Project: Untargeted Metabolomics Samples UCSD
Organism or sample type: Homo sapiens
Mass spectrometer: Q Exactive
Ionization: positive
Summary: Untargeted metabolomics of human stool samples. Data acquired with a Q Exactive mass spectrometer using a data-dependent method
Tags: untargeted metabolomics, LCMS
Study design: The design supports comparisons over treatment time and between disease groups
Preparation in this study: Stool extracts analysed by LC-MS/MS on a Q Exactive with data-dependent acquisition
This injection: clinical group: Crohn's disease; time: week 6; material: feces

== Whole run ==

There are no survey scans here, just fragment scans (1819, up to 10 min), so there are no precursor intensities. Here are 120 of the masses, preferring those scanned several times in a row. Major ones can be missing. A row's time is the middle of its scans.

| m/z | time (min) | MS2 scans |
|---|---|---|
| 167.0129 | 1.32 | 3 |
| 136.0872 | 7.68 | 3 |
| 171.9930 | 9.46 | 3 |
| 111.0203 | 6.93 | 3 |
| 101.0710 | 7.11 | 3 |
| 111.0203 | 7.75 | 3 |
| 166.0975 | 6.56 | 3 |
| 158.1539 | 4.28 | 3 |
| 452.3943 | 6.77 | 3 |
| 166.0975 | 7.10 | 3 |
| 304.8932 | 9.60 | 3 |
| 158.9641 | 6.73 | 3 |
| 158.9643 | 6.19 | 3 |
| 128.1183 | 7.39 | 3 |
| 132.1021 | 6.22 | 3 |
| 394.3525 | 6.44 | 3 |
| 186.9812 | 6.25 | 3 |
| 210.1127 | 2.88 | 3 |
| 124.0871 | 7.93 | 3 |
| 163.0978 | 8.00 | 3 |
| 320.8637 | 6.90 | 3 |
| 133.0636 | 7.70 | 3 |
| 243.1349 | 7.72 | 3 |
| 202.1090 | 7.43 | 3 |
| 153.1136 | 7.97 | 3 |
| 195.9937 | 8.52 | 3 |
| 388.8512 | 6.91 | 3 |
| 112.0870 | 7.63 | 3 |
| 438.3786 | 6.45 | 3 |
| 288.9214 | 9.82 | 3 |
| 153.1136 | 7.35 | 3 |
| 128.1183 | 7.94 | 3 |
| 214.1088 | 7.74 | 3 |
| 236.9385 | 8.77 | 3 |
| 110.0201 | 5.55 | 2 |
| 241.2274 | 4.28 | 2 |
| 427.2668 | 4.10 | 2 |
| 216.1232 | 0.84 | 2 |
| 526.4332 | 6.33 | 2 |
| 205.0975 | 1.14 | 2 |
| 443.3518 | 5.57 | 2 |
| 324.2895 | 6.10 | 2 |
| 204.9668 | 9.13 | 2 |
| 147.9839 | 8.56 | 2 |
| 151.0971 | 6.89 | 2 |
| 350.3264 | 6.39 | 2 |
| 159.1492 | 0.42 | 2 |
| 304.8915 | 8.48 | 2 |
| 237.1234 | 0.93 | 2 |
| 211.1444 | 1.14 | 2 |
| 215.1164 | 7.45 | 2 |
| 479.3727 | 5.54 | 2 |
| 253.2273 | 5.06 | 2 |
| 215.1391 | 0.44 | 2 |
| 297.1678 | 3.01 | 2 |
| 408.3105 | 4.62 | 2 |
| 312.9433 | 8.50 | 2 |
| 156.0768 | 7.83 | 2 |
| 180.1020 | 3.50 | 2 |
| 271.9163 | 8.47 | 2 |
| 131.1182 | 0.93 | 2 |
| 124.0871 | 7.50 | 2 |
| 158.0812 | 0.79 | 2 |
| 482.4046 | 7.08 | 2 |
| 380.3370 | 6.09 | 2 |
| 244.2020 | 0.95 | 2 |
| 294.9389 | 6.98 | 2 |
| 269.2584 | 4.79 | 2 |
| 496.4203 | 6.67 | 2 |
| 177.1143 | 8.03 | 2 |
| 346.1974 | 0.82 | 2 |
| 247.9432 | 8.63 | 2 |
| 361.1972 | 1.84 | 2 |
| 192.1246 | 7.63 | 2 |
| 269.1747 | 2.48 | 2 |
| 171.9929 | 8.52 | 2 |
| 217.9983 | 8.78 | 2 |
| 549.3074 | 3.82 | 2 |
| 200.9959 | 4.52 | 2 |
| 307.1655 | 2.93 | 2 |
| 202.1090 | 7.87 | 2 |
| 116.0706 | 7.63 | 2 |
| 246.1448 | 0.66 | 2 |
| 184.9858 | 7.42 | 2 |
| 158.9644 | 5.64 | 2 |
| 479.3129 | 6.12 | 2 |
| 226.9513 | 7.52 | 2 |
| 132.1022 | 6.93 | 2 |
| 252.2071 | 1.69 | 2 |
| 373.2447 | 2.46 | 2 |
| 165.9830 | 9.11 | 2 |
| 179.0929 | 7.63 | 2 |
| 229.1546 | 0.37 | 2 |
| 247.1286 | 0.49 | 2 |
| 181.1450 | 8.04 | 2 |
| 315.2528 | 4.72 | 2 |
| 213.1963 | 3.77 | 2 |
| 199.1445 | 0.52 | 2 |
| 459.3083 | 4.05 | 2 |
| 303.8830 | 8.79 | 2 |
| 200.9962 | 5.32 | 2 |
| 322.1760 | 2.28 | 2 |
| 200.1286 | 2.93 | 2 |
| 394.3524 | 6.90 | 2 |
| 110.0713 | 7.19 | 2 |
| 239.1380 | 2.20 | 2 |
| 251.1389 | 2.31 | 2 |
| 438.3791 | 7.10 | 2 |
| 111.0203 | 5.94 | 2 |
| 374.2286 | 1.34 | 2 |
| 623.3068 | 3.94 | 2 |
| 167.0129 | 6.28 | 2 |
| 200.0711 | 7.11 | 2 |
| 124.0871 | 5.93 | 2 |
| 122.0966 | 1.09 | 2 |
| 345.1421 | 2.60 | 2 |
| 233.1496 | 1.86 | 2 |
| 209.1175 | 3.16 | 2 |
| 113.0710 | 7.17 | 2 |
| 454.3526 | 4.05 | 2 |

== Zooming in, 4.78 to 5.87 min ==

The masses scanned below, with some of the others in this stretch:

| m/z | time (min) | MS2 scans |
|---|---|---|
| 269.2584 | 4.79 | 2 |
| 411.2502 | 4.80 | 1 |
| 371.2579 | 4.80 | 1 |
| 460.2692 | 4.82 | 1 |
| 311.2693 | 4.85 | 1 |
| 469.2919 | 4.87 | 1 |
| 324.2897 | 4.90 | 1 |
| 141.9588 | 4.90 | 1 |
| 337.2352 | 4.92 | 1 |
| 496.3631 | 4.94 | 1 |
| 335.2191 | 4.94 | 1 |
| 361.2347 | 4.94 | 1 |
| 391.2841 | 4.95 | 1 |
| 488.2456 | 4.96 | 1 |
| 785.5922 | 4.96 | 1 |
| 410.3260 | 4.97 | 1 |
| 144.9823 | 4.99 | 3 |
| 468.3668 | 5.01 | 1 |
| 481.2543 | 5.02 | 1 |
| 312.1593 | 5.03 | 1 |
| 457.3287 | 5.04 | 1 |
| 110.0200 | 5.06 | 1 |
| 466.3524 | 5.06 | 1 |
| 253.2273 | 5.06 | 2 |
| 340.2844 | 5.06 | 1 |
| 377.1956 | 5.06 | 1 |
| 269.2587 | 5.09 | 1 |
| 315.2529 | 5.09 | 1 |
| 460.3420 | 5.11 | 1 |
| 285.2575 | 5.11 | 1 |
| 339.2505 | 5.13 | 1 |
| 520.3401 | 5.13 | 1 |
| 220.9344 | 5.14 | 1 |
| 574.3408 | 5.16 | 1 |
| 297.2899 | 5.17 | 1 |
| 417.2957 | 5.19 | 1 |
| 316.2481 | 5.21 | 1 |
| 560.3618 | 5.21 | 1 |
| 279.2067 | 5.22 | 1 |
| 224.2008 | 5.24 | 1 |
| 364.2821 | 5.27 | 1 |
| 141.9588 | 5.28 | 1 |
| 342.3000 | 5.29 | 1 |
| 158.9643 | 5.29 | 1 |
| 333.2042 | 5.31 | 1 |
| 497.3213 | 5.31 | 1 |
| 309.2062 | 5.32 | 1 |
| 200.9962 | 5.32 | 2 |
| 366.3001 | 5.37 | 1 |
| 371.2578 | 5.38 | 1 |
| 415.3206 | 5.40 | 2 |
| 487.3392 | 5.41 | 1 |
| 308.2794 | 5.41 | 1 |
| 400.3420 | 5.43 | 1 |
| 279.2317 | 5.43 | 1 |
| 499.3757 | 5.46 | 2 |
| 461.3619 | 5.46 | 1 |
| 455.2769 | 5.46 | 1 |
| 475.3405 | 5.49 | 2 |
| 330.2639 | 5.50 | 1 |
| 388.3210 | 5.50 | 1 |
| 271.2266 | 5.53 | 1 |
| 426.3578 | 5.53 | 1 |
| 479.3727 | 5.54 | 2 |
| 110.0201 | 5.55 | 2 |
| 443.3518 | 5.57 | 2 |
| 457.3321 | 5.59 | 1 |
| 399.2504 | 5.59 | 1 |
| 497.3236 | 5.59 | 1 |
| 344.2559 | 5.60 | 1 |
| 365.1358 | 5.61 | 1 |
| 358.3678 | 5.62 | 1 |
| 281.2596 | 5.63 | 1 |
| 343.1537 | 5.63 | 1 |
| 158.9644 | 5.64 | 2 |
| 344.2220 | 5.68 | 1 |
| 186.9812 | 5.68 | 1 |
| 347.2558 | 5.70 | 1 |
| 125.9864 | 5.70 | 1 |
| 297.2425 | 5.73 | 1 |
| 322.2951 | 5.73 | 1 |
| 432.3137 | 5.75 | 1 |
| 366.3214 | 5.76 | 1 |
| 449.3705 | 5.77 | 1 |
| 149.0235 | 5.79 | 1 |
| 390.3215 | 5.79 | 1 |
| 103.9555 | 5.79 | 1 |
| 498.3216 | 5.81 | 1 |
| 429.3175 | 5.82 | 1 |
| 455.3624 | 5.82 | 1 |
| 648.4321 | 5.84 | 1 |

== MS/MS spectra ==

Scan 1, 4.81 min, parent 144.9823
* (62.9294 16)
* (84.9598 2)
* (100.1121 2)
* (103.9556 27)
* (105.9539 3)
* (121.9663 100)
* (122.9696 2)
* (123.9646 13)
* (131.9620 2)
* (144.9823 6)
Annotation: Reads as inorganic or metal-containing ion.

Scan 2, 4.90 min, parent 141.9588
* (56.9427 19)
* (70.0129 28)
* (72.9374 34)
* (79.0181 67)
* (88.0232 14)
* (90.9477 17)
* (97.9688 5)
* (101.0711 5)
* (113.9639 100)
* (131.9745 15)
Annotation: Reads as inorganic or metal-containing ion.

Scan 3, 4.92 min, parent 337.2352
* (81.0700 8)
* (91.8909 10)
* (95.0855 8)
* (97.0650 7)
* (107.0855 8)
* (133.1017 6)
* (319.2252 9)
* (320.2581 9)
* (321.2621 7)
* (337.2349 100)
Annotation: C18H34NaO4+; most likely C18H34O4 as [M+Na]+. No structure assigned. This ion alone may not settle the call.
Peaks: 337.2349 C18H34NaO4+ precursor; 319.2252 C18H32NaO3+ loss of H2O; 133.1017 C10H13+; 107.0855 C8H11+; 97.0650 C6H9O+; 95.0855 C7H11+; 81.0700 C6H9+

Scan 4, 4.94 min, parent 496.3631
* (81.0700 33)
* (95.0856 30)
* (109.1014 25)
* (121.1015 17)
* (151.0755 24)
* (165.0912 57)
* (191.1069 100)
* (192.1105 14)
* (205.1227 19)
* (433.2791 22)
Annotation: C28H50NO6+; most likely C28H46O6 as [M+NH4]+. No structure assigned.
Peaks: 205.1227 C13H17O2+; 191.1069 C12H15O2+; 165.0912 C10H13O2+; 151.0755 C9H11O2+; 121.1015 C9H13+; 109.1014 C8H13+; 95.0856 C7H11+; 81.0700 C6H9+

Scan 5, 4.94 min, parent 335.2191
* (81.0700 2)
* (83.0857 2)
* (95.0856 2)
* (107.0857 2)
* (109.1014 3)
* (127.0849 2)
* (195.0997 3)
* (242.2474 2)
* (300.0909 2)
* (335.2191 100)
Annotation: Tentative composition C18H32NaO4+. A better scan would help confirm this.
Peaks: 335.2191 C18H32NaO4+ precursor; 195.0997 C9H16NaO3+ loss of C9H16O; 109.1014 C8H13+; 107.0857 C8H11+; 95.0856 C7H11+; 83.0857 C6H11+; 81.0700 C6H9+

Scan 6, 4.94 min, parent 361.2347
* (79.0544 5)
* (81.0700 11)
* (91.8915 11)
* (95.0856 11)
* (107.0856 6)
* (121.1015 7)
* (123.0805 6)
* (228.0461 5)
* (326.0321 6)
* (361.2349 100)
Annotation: Tentative composition C20H34NaO4+.
Peaks: 361.2349 C20H34NaO4+ precursor; 123.0805 C8H11O+; 121.1015 C9H13+; 107.0856 C8H11+; 95.0856 C7H11+; 81.0700 C6H9+; 79.0544 C6H7+

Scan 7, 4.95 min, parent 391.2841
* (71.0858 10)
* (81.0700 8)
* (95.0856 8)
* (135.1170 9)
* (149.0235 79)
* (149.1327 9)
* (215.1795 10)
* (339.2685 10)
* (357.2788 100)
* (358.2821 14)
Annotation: The ion is C24H39O4+. May be an in-source fragment.

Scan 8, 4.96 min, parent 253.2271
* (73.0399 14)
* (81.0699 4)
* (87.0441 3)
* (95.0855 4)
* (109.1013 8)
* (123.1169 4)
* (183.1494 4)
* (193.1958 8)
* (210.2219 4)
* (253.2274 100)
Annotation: Tentative composition C15H29N2O+.
Peaks: 253.2274 C15H29N2O+ precursor; 210.2219 C14H28N+ loss of HNCO; 193.1958 C14H25+ loss of CH4N2O; 183.1494 C10H19N2O+ loss of C5H10; 123.1169 C9H15+ loss of C6H14N2O; 109.1013 C8H13+ loss of C7H16N2O; 95.0855 C7H11+ loss of C8H18N2O; 81.0699 C6H9+ loss of C9H20N2O; 73.0399 C2H5N2O+ loss of C13H24

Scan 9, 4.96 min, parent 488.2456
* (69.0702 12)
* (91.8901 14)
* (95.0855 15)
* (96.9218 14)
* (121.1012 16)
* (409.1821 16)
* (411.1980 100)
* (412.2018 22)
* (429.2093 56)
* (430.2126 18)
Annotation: Low-mass fragments fit 121.1012 C9H13+, 95.0855 C7H11+, 69.0702 C5H9+.

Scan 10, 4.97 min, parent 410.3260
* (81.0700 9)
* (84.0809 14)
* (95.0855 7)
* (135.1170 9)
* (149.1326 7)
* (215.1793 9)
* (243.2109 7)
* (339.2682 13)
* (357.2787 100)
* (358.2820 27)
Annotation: The ion is C24H44NO4+. Likely class: Steroids and steroid derivatives.
Peaks: 357.2787 C24H37O2+ loss of 2 H2O + NH3; 339.2682 C24H35O+; 215.1793 C16H23+; 149.1326 C11H17+; 135.1170 C10H15+; 95.0855 C7H11+; 81.0700 C6H9+

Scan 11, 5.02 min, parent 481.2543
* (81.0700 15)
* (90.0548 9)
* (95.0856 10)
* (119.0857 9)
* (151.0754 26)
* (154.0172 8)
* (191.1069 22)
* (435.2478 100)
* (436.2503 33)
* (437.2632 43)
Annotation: Losses from the precursor: CH2O2 to 435.2478. Low-mass fragments fit 119.0857 C9H11+, 95.0856 C7H11+, 90.0548 C3H8NO2+, 81.0700 C6H9+.

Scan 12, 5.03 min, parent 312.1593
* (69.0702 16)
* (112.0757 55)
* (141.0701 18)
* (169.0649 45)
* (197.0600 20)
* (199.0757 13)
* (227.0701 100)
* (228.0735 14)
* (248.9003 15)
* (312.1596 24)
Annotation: Likely Piperettine, O=C(C=CC=CC=Cc1ccc2c(c1)OCO2)N1CCCCC1 (C19H21NO3, [M+H]+). Likely class: Benzodioxoles.
Chance of each structure for C19H21NO3 [M+H]+: Piperettine, O=C(C=CC=CC=Cc1ccc2c(c1)OCO2)N1CCCCC1: 0.70; something else: 0.30
Peaks: 312.1596 C19H22NO3+ precursor; 227.0701 C14H11O3+ from *C(=O)C=CC=CC=Cc1ccc2c(c1)OCO2; 199.0757 C13H11O2+ from *C=CC=CC=Cc1ccc2c(c1)OCO2; 197.0600 C13H9O2+ loss of C6H13NO; 169.0649 C12H9O+ loss of C7H13NO2; 141.0701 C11H9+ loss of C8H13NO3; 112.0757 C6H10NO+ from *C(=O)N1CCCCC1; 69.0702 C5H9+

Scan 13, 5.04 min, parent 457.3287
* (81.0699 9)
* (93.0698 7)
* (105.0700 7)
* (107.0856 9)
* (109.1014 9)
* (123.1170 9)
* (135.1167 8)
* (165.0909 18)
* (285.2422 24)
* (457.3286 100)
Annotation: Tentative composition C27H46NaO4+. A better scan would help confirm this.
Peaks: 457.3286 C27H46NaO4+ precursor; 285.2422 C17H33O3+ loss of C10H13NaO; 165.0909 C10H13O2+; 135.1167 C10H15+; 123.1170 C9H15+; 109.1014 C8H13+; 107.0856 C8H11+; 105.0700 C8H9+; 93.0698 C7H9+; 81.0699 C6H9+

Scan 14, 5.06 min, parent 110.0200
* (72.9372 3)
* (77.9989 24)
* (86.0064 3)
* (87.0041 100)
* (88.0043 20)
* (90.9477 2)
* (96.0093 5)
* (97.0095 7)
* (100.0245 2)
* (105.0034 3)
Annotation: Reads as inorganic or metal-containing ion.

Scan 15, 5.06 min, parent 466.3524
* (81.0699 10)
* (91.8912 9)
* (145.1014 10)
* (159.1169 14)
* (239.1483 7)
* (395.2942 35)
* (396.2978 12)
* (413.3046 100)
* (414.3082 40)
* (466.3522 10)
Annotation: C27H48NO5+; most likely C27H44O5 as [M+NH4]+. No structure assigned. Likely class: Steroids and steroid derivatives.
Chance of each structure for C27H44O5 [M+NH4]+: 7beta,12alpha-Dihydroxy-3-oxo-5beta-cholestan-26-oic acid, CC(CCCC(C)C1CCC2C3C(O)CC4CC(=O)CCC4(C)C3CC(O)C12C)C(=O)O: 0.13; something else: 0.87
Peaks: 466.3522 C27H48NO5+ precursor; 413.3046 C27H41O3+ loss of 2 H2O + NH3; 395.2942 C27H39O2+; 159.1169 C12H15+; 145.1014 C11H13+; 81.0699 C6H9+

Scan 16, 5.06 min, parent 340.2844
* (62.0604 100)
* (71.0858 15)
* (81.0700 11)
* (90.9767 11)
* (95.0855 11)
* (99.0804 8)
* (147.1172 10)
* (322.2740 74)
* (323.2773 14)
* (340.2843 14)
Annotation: C20H38NO3+; most likely C20H37NO3 as [M+H]+. No structure assigned.
Peaks: 340.2843 C20H38NO3+ precursor; 322.2740 C20H36NO2+ loss of H2O; 147.1172 C11H15+; 99.0804 C6H11O+; 95.0855 C7H11+; 81.0700 C6H9+; 71.0858 C5H11+; 62.0604 C2H8NO+

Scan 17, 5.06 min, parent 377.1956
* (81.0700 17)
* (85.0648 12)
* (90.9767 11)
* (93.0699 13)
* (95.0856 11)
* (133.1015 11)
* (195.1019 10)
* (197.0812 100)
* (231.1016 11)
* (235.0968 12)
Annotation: Tentative composition C21H29O6+.
Peaks: 235.0968 C13H15O4+ loss of C8H14O2; 231.1016 C14H15O3+ loss of C7H14O3; 197.0812 C10H13O4+ loss of C11H16O2; 195.1019 C11H15O3+ loss of C10H14O3; 133.1015 C10H13+; 95.0856 C7H11+; 93.0699 C7H9+; 85.0648 C5H9O+; 81.0700 C6H9+

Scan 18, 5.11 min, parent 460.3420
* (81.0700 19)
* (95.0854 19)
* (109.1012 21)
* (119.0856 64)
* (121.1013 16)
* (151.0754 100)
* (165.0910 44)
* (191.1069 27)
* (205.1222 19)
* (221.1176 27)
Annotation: C28H46NO4+; most likely C28H42O4 as [M+NH4]+. No structure assigned. Likely class: Prenol lipids.
Peaks: 221.1176 C13H17O3+; 205.1222 C13H17O2+; 191.1069 C12H15O2+; 165.0910 C10H13O2+; 151.0754 C9H11O2+; 121.1013 C9H13+; 119.0856 C9H11+; 109.1012 C8H13+; 95.0854 C7H11+; 81.0700 C6H9+

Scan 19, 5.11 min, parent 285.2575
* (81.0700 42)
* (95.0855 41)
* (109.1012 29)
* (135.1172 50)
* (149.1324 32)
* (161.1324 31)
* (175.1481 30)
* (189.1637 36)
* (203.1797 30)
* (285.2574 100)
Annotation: The ion is C21H33+. Likely class: Steroids and steroid derivatives.
Chance of each structure: pregnanediol, CC(O)C1CCC2C3CCC4CC(O)CCC4(C)C3CCC12C as [M+H-2H2O]+: 0.45; 5alpha-pregnene-3beta-ol, C=CC1CCC2C3CCC4CC(O)CCC4(C)C3CCC12C as [M+H-H2O]+: 0.04; something else: 0.51
Peaks: 285.2574 C21H33+ precursor; 203.1797 C15H23+ loss of C6H10; 189.1637 C14H21+ loss of C7H12; 175.1481 C13H19+ loss of C8H14; 161.1324 C12H17+ loss of C9H16; 149.1324 C11H17+ loss of C10H16; 135.1172 C10H15+ loss of C11H18; 109.1012 C8H13+ loss of C13H20; 95.0855 C7H11+ loss of C14H22; 81.0700 C6H9+

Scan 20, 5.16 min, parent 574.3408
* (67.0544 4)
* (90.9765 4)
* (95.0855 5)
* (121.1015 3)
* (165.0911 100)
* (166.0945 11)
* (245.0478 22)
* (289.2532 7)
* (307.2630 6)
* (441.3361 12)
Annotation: C29H52NO8S+; most likely C29H48O8S as [M+NH4]+. No structure assigned. Likely class: Prenol lipids.
Chance of each structure for C29H48O8S [M+NH4]+: Cc1c(C)c2c(c(C)c1OS(=O)(=O)O)CCC(C)(CCCC(C)CCCC(C)(O)CCCC(C)C(=O)O)O2 (in silico): 0.16; something else: 0.84
Peaks: 307.2630 C20H35O2+; 289.2532 C20H33O+; 245.0478 C10H13O5S+; 165.0911 C10H13O2+; 95.0855 C7H11+

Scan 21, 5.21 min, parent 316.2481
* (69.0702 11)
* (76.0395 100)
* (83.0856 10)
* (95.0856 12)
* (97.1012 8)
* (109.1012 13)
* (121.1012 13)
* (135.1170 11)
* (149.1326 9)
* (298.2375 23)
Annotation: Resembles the [M+H]+ spectrum of 3-hydroxytetradecanoyl glycine (CCCCCCCCCCCC(O)CC(=O)NCC(=O)O, m/z 302.2326); the precursor differs by +CH2. 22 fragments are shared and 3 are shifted. Ion C17H34NO4+, neutral C17H33NO4. Suggests one more CH2 (methylated form or homolog). The scaffold is a hypothesis.
Peaks: 298.2375 C17H32NO3+ loss of H2O; 149.1326 C11H17+; 135.1170 C10H15+; 121.1012 C9H13+; 109.1012 C8H13+; 97.1012 C7H13+; 95.0856 C7H11+; 83.0856 C6H11+; 76.0395 C2H6NO2+; 69.0702 C5H9+

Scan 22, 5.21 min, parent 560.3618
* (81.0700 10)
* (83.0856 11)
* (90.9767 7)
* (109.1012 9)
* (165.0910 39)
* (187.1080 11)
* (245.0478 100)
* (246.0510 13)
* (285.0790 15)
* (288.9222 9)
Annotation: C29H54NO7S+; most likely C29H50O7S as [M+NH4]+. No structure assigned. Likely class: Prenol lipids.
Chance of each structure for C29H50O7S [M+NH4]+: Cc1c(C)c2c(c(C)c1OS(=O)(=O)O)CCC(C)(CCCC(C)CCCC(C)(O)CCCC(C)(C)O)O2 (in silico): 0.15; something else: 0.85
Peaks: 285.0790 C13H17O5S+; 245.0478 C10H13O5S+; 165.0910 C10H13O2+; 109.1012 C8H13+; 83.0856 C6H11+; 81.0700 C6H9+

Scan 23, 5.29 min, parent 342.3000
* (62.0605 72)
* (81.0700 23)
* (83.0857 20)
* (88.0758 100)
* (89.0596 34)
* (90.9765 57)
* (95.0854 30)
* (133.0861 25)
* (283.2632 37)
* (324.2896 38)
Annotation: The ion is C20H40NO3+.
Peaks: 324.2896 C20H38NO2+ loss of H2O; 283.2632 C18H35O2+ loss of C2H5NO; 95.0854 C7H11+; 88.0758 C4H10NO+; 83.0857 C6H11+; 81.0700 C6H9+; 62.0605 C2H8NO+

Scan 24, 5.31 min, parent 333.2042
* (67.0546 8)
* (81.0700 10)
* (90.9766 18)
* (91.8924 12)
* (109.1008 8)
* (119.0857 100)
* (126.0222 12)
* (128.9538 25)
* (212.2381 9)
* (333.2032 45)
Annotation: C18H30NaO4+; most likely C18H30O4 as [M+Na]+. No structure assigned. This ion alone may not settle the call.
Peaks: 333.2032 C18H30NaO4+ precursor; 119.0857 C9H11+; 109.1008 C8H13+; 81.0700 C6H9+; 67.0546 C5H7+

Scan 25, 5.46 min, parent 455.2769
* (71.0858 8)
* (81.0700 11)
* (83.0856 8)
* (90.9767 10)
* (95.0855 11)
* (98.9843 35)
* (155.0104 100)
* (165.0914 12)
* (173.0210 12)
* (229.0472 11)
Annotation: C21H44O8P+; most likely C21H43O8P as [M+H]+. No structure assigned. Likely class: Glycerophospholipids.
Peaks: 229.0472 C6H14O7P+; 173.0210 C3H10O6P+; 165.0914 C10H13O2+; 155.0104 C3H8O5P+; 98.9843 H4O4P+; 95.0855 C7H11+; 83.0856 C6H11+; 81.0700 C6H9+; 71.0858 C5H11+

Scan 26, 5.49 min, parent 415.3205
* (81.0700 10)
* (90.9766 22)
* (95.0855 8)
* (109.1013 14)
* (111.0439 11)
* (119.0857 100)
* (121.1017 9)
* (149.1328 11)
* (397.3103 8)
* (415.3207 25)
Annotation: The ion is C27H43O3+.
Peaks: 415.3207 C27H43O3+ precursor; 397.3103 C27H41O2+ loss of H2O; 149.1328 C11H17+; 121.1017 C9H13+; 119.0857 C9H11+; 111.0439 C6H7O2+; 109.1013 C8H13+; 95.0855 C7H11+; 81.0700 C6H9+

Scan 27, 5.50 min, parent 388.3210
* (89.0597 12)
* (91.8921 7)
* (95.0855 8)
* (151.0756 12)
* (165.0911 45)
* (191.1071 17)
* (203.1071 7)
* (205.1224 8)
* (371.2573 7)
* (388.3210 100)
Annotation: The ion is C25H42NO2+.
Peaks: 388.3210 C25H42NO2+ precursor; 205.1224 C13H17O2+ loss of C12H25N; 203.1071 C13H15O2+ loss of C12H27N; 191.1071 C12H15O2+ loss of C13H27N; 165.0911 C10H13O2+; 151.0756 C9H11O2+; 95.0855 C7H11+

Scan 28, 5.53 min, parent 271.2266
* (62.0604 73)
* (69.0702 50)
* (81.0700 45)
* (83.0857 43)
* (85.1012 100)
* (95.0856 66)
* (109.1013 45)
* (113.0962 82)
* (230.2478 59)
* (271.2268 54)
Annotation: C16H31O3+; most likely C16H30O3 as [M+H]+. No structure assigned. Likely class: Fatty Acyls.
Peaks: 271.2268 C16H31O3+ precursor; 113.0962 C7H13O+ loss of C9H18O2; 109.1013 C8H13+ loss of C8H18O3; 95.0856 C7H11+ loss of C9H20O3; 85.1012 C6H13+ loss of C10H18O3; 83.0857 C6H11+ loss of C10H20O3; 81.0700 C6H9+ loss of C10H22O3; 69.0702 C5H9+

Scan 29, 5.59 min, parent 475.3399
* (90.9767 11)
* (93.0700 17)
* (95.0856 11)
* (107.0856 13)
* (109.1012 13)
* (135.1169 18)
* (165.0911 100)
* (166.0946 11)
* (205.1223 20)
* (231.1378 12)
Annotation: The ion is C29H47O5+. Likely class: Prenol lipids.
Peaks: 231.1378 C15H19O2+; 205.1223 C13H17O2+; 165.0911 C10H13O2+; 135.1169 C10H15+; 109.1012 C8H13+; 107.0856 C8H11+; 95.0856 C7H11+; 93.0700 C7H9+

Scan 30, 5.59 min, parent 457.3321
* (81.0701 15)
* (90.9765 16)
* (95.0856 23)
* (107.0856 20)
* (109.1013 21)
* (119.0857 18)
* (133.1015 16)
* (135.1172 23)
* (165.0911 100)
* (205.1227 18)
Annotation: The ion is C29H45O4+. Likely class: Prenol lipids.
Chance of each structure for C29H44O4 [M+H]+: CC(=CCCC(C)=CCCC1(C)CCc2c(C)c(O)c(C)c(C)c2O1)CCC=C(CO)CO: 0.15; something else: 0.85
Peaks: 205.1227 C13H17O2+; 165.0911 C10H13O2+; 135.1172 C10H15+; 133.1015 C10H13+; 119.0857 C9H11+; 109.1013 C8H13+; 107.0856 C8H11+; 95.0856 C7H11+; 81.0701 C6H9+

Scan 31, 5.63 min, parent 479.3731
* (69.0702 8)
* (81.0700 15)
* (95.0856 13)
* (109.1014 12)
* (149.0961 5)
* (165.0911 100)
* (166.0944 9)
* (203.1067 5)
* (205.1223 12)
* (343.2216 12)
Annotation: C29H51O5+; most likely C29H50O5 as [M+H]+. No structure assigned. Likely class: Prenol lipids.
Peaks: 205.1223 C13H17O2+; 203.1067 C13H15O2+; 165.0911 C10H13O2+; 149.0961 C10H13O+; 109.1014 C8H13+; 95.0856 C7H11+; 81.0700 C6H9+; 69.0702 C5H9+

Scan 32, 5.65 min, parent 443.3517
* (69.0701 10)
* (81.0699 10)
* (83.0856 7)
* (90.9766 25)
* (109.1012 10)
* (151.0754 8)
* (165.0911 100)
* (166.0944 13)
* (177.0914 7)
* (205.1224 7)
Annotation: Appears at about the same time as scan 31, and the two masses fit one molecule, C29H50O5, as [M+H]+ there and [M+H-2H2O]+ here. The ion is then C29H47O3+.
Chance of each structure: 13'-carboxy-alpha-tocopherol, Cc1c(C)c2c(c(C)c1O)CCC(C)(CCCC(C)CCCC(C)CCCC(C)C(=O)O)O2 as [M+H-H2O]+: 0.17; CC(C)=CCCC(C)=CCCC(C)=CCCC(C)(O)CCc1c(C)c(O)c(C)c(C)c1O as [M+H]+: 0.06; CC(C=O)=CCCC(C)CCCC(C)CCCC1(C)CCc2c(C)c(O)c(C)c(C)c2O1 as [M+H]+ (in silico): 0.04; something else: 0.73
Peaks: 205.1224 C13H17O2+; 177.0914 C11H13O2+; 165.0911 C10H13O2+; 151.0754 C9H11O2+; 109.1012 C8H13+; 83.0856 C6H11+; 81.0699 C6H9+; 69.0701 C5H9+

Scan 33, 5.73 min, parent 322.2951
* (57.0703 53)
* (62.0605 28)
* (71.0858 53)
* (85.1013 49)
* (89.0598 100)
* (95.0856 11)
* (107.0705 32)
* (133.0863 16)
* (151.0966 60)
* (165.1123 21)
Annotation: The ion is C17H40NO4+. Likely class: Organooxygen compounds.
Peaks: 165.1123 C7H17O4+ loss of C10H23N; 151.0966 C6H15O4+ loss of C11H25N; 107.0705 C4H11O3+; 95.0856 C7H11+; 85.1013 C6H13+; 71.0858 C5H11+; 57.0703 C4H9+

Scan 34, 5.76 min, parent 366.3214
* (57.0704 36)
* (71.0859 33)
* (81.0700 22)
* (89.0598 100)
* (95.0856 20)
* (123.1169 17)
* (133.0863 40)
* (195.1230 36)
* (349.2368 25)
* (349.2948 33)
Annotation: C19H44NO5+; most likely C19H40O5 as [M+NH4]+. No structure assigned. Likely class: Organooxygen compounds.
Chance of each structure for C19H40O5 [M+NH4]+: 2-[2-[2-(2-undecoxyethoxy)ethoxy]ethoxy]ethanol, CCCCCCCCCCCOCCOCCOCCOCCO: 0.31; something else: 0.69
Peaks: 349.2948 C19H41O5+ loss of NH3; 195.1230 C8H19O5+ loss of C11H25N; 123.1169 C9H15+; 95.0856 C7H11+; 81.0700 C6H9+; 71.0859 C5H11+; 57.0704 C4H9+

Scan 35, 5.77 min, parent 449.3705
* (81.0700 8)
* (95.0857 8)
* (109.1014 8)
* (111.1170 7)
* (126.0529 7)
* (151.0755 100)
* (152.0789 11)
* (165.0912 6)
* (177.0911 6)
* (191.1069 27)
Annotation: Tentative composition C25H50N2NaO3+. This ion alone may not settle the call.
Peaks: 191.1069 C12H15O2+; 177.0911 C11H13O2+; 165.0912 C10H13O2+; 151.0755 C9H11O2+; 126.0529 C4H9NNaO2+; 111.1170 C8H15+; 109.1014 C8H13+; 95.0857 C7H11+; 81.0700 C6H9+

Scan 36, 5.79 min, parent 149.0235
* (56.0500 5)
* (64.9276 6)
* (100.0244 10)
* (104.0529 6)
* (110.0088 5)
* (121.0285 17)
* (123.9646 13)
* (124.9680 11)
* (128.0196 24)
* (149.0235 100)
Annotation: The ion is C8H5O3+. May be an in-source fragment.

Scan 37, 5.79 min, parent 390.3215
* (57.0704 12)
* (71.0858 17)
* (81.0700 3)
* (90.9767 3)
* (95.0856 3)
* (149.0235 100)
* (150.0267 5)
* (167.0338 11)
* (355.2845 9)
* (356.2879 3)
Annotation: The ion is C21H44NO5+.

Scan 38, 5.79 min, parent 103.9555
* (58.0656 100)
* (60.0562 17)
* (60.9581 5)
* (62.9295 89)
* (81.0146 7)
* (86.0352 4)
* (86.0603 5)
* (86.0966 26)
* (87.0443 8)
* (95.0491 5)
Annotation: Unassigned.

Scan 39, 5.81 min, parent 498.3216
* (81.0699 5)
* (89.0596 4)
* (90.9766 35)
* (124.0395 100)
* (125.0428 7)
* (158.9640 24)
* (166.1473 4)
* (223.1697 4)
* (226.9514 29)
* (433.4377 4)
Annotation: C30H44NO5+; most likely C30H43NO5 as [M+H]+. No structure assigned. Likely class: Steroids and steroid derivatives.
Chance of each structure for C30H43NO5 [M+H]+: CC(CCC(=O)O)C1CCC2C3C(O)CC4CC(OC(=O)c5ccncc5)CCC4(C)C3CCC12C (in silico): 0.10; CC(CCC(=O)O)C1CCC2C3C(O)CC4CC(OC(=O)c5cccnc5)CCC4(C)C3CCC12C (in silico): 0.06; CC(CCC(=O)O)C1CCC2C3C(OC(=O)c4ccncc4)CC4CC(O)CCC4(C)C3CCC12C (in silico): 0.03; something else: 0.81
Peaks: 124.0395 C6H6NO2+; 81.0699 C6H9+

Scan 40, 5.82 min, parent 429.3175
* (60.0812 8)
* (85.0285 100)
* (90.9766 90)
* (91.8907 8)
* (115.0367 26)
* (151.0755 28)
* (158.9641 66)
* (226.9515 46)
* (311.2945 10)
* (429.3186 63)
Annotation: Low-mass fragments fit 85.0285 C4H5O2+, 60.0812 C3H10N+. Often a marker: 85.0285 (the acylcarnitine marker); isomers are possible.

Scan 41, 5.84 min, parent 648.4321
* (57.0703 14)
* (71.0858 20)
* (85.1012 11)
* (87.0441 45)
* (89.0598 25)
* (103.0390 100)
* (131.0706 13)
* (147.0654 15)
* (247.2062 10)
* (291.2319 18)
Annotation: C33H62NO11+; most likely C33H58O11 as [M+NH4]+. No structure assigned.
Chance of each structure for C33H58O11 [M+NH4]+: CCCCCCCCCc1ccc(OCCOCCOCCOCCOCCOCCOCCOCCOCC(=O)O)cc1 (in silico): 0.11; CCC(C)CCC(CC)c1ccc(OCCOCCOCCOCCOCCOCCOCCOCCOCC(=O)O)cc1: 0.05; something else: 0.84
Peaks: 291.2319 C19H31O2+; 247.2062 C17H27O+; 147.0654 C6H11O4+; 131.0706 C6H11O3+; 103.0390 C4H7O3+; 89.0598 C4H9O2+; 87.0441 C4H7O2+; 85.1012 C6H13+; 71.0858 C5H11+; 57.0703 C4H9+

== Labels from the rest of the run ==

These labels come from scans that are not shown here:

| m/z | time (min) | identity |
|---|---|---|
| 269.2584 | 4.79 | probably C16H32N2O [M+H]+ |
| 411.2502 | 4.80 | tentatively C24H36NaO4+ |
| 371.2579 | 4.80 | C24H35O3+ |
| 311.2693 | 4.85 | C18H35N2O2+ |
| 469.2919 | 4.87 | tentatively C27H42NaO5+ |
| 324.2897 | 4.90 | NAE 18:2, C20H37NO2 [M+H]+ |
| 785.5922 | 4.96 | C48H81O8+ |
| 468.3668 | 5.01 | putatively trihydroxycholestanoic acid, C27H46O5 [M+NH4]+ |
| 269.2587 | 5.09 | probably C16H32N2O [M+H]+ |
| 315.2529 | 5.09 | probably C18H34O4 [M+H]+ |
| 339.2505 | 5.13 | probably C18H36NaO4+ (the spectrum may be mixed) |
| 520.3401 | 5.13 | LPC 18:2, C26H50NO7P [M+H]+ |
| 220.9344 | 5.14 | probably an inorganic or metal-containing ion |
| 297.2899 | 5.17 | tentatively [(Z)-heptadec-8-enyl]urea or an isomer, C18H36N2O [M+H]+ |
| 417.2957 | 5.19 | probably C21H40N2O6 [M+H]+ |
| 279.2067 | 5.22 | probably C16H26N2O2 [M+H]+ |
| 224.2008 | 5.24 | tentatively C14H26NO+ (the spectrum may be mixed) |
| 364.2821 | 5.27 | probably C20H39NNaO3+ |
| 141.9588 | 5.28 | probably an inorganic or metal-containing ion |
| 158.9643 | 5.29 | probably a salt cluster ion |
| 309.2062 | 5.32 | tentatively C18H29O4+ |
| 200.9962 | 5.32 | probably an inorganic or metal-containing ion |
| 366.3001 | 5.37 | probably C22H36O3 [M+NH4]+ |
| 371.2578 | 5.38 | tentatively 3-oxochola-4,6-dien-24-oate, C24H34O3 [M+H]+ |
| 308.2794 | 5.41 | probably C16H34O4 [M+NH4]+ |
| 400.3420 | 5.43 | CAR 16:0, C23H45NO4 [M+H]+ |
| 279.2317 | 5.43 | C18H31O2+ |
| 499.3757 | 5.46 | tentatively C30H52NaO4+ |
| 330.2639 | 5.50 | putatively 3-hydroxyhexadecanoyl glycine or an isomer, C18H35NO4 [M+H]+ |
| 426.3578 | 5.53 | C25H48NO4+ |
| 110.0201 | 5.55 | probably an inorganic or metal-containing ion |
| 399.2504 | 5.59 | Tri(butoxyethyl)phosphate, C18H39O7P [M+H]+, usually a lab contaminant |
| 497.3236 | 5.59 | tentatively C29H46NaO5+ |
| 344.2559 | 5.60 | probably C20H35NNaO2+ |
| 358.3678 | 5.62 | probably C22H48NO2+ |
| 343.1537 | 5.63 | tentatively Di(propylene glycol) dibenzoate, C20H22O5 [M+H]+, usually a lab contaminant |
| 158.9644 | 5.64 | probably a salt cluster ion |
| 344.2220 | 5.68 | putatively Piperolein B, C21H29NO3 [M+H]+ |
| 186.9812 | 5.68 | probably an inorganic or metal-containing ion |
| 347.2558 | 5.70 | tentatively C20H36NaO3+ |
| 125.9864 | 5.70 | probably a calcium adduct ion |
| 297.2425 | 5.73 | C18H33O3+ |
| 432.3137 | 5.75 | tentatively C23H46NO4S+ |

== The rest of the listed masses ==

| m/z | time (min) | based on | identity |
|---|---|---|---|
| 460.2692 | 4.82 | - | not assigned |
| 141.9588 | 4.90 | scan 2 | probably an inorganic or metal-containing ion |
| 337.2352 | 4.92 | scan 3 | probably C18H34O4 [M+Na]+ |
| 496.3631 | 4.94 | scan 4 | probably C28H46O6 [M+NH4]+ |
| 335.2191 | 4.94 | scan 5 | tentatively C18H32NaO4+ |
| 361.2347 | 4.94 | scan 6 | tentatively C20H34NaO4+ |
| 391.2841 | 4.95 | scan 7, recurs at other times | probably C24H39O4+ (perhaps background, or a peak's tail) |
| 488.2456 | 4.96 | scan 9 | not assigned |
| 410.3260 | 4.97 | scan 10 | C24H44NO4+ |
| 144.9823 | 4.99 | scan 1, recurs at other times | probably an inorganic or metal-containing ion (perhaps background, or a peak's tail) |
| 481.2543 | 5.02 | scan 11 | not assigned |
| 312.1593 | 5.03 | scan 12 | likely Piperettine, C19H21NO3 [M+H]+ |
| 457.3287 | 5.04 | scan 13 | tentatively C27H46NaO4+ |
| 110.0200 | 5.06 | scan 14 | probably an inorganic or metal-containing ion |
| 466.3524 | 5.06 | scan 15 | probably C27H44O5 [M+NH4]+ |
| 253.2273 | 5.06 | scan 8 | tentatively C15H29N2O+ |
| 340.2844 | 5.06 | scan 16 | probably C20H37NO3 [M+H]+ |
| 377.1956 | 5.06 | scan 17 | tentatively C21H29O6+ |
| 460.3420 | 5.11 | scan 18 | probably C28H42O4 [M+NH4]+ |
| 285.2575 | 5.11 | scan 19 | C21H33+ |
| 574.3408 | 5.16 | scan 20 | probably C29H48O8S [M+NH4]+ |
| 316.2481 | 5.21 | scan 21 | probably C17H33NO4 [M+H]+ |
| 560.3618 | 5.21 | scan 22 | probably C29H50O7S [M+NH4]+ |
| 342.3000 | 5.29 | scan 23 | C20H40NO3+ |
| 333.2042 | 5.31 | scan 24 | probably C18H30O4 [M+Na]+ |
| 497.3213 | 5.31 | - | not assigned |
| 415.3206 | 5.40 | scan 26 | C27H43O3+ |
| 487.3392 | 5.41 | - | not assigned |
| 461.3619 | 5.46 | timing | probably [M+H-H2O]+ of the molecule that gives 479.3727 (C29H50O5) |
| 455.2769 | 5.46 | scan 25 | probably C21H43O8P [M+H]+ |
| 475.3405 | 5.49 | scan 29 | C29H47O5+ |
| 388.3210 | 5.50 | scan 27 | C25H42NO2+ |
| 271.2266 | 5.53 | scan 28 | probably C16H30O3 [M+H]+ |
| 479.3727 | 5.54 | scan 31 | probably C29H50O5 [M+H]+ |
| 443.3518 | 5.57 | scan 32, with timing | probably [M+H-2H2O]+ of the molecule that gives 479.3727 (C29H50O5) |
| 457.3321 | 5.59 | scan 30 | C29H45O4+ |
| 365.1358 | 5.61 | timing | probably [M+Na]+ of the molecule that gives 343.1537 (tentatively Di(propylene glycol) dibenzoate), usually a lab contaminant |
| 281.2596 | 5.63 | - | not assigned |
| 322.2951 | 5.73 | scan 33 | C17H40NO4+ |
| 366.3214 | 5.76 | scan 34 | probably C19H40O5 [M+NH4]+ |
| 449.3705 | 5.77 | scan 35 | tentatively C25H50N2NaO3+ |
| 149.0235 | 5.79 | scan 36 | probably C8H5O3+ |
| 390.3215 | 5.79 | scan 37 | probably C21H44NO5+ |
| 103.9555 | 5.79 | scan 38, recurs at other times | not assigned (perhaps background, or a peak's tail) |
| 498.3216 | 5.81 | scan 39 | probably C30H43NO5 [M+H]+ |
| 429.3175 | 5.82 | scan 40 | not assigned |
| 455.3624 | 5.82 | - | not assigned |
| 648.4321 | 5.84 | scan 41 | probably C33H58O11 [M+NH4]+ |

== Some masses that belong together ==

- At 5.54 min, 3 masses probably come from one molecule, C29H50O5: 479.3727 [M+H]+, 461.3619 [M+H-H2O]+ and 443.3518 [M+H-2H2O]+.
- At 5.63 min, 2 masses probably come from one molecule, tentatively Di(propylene glycol) dibenzoate (C20H22O5), usually a lab contaminant: 343.1537 [M+H]+ and 365.1358 [M+Na]+.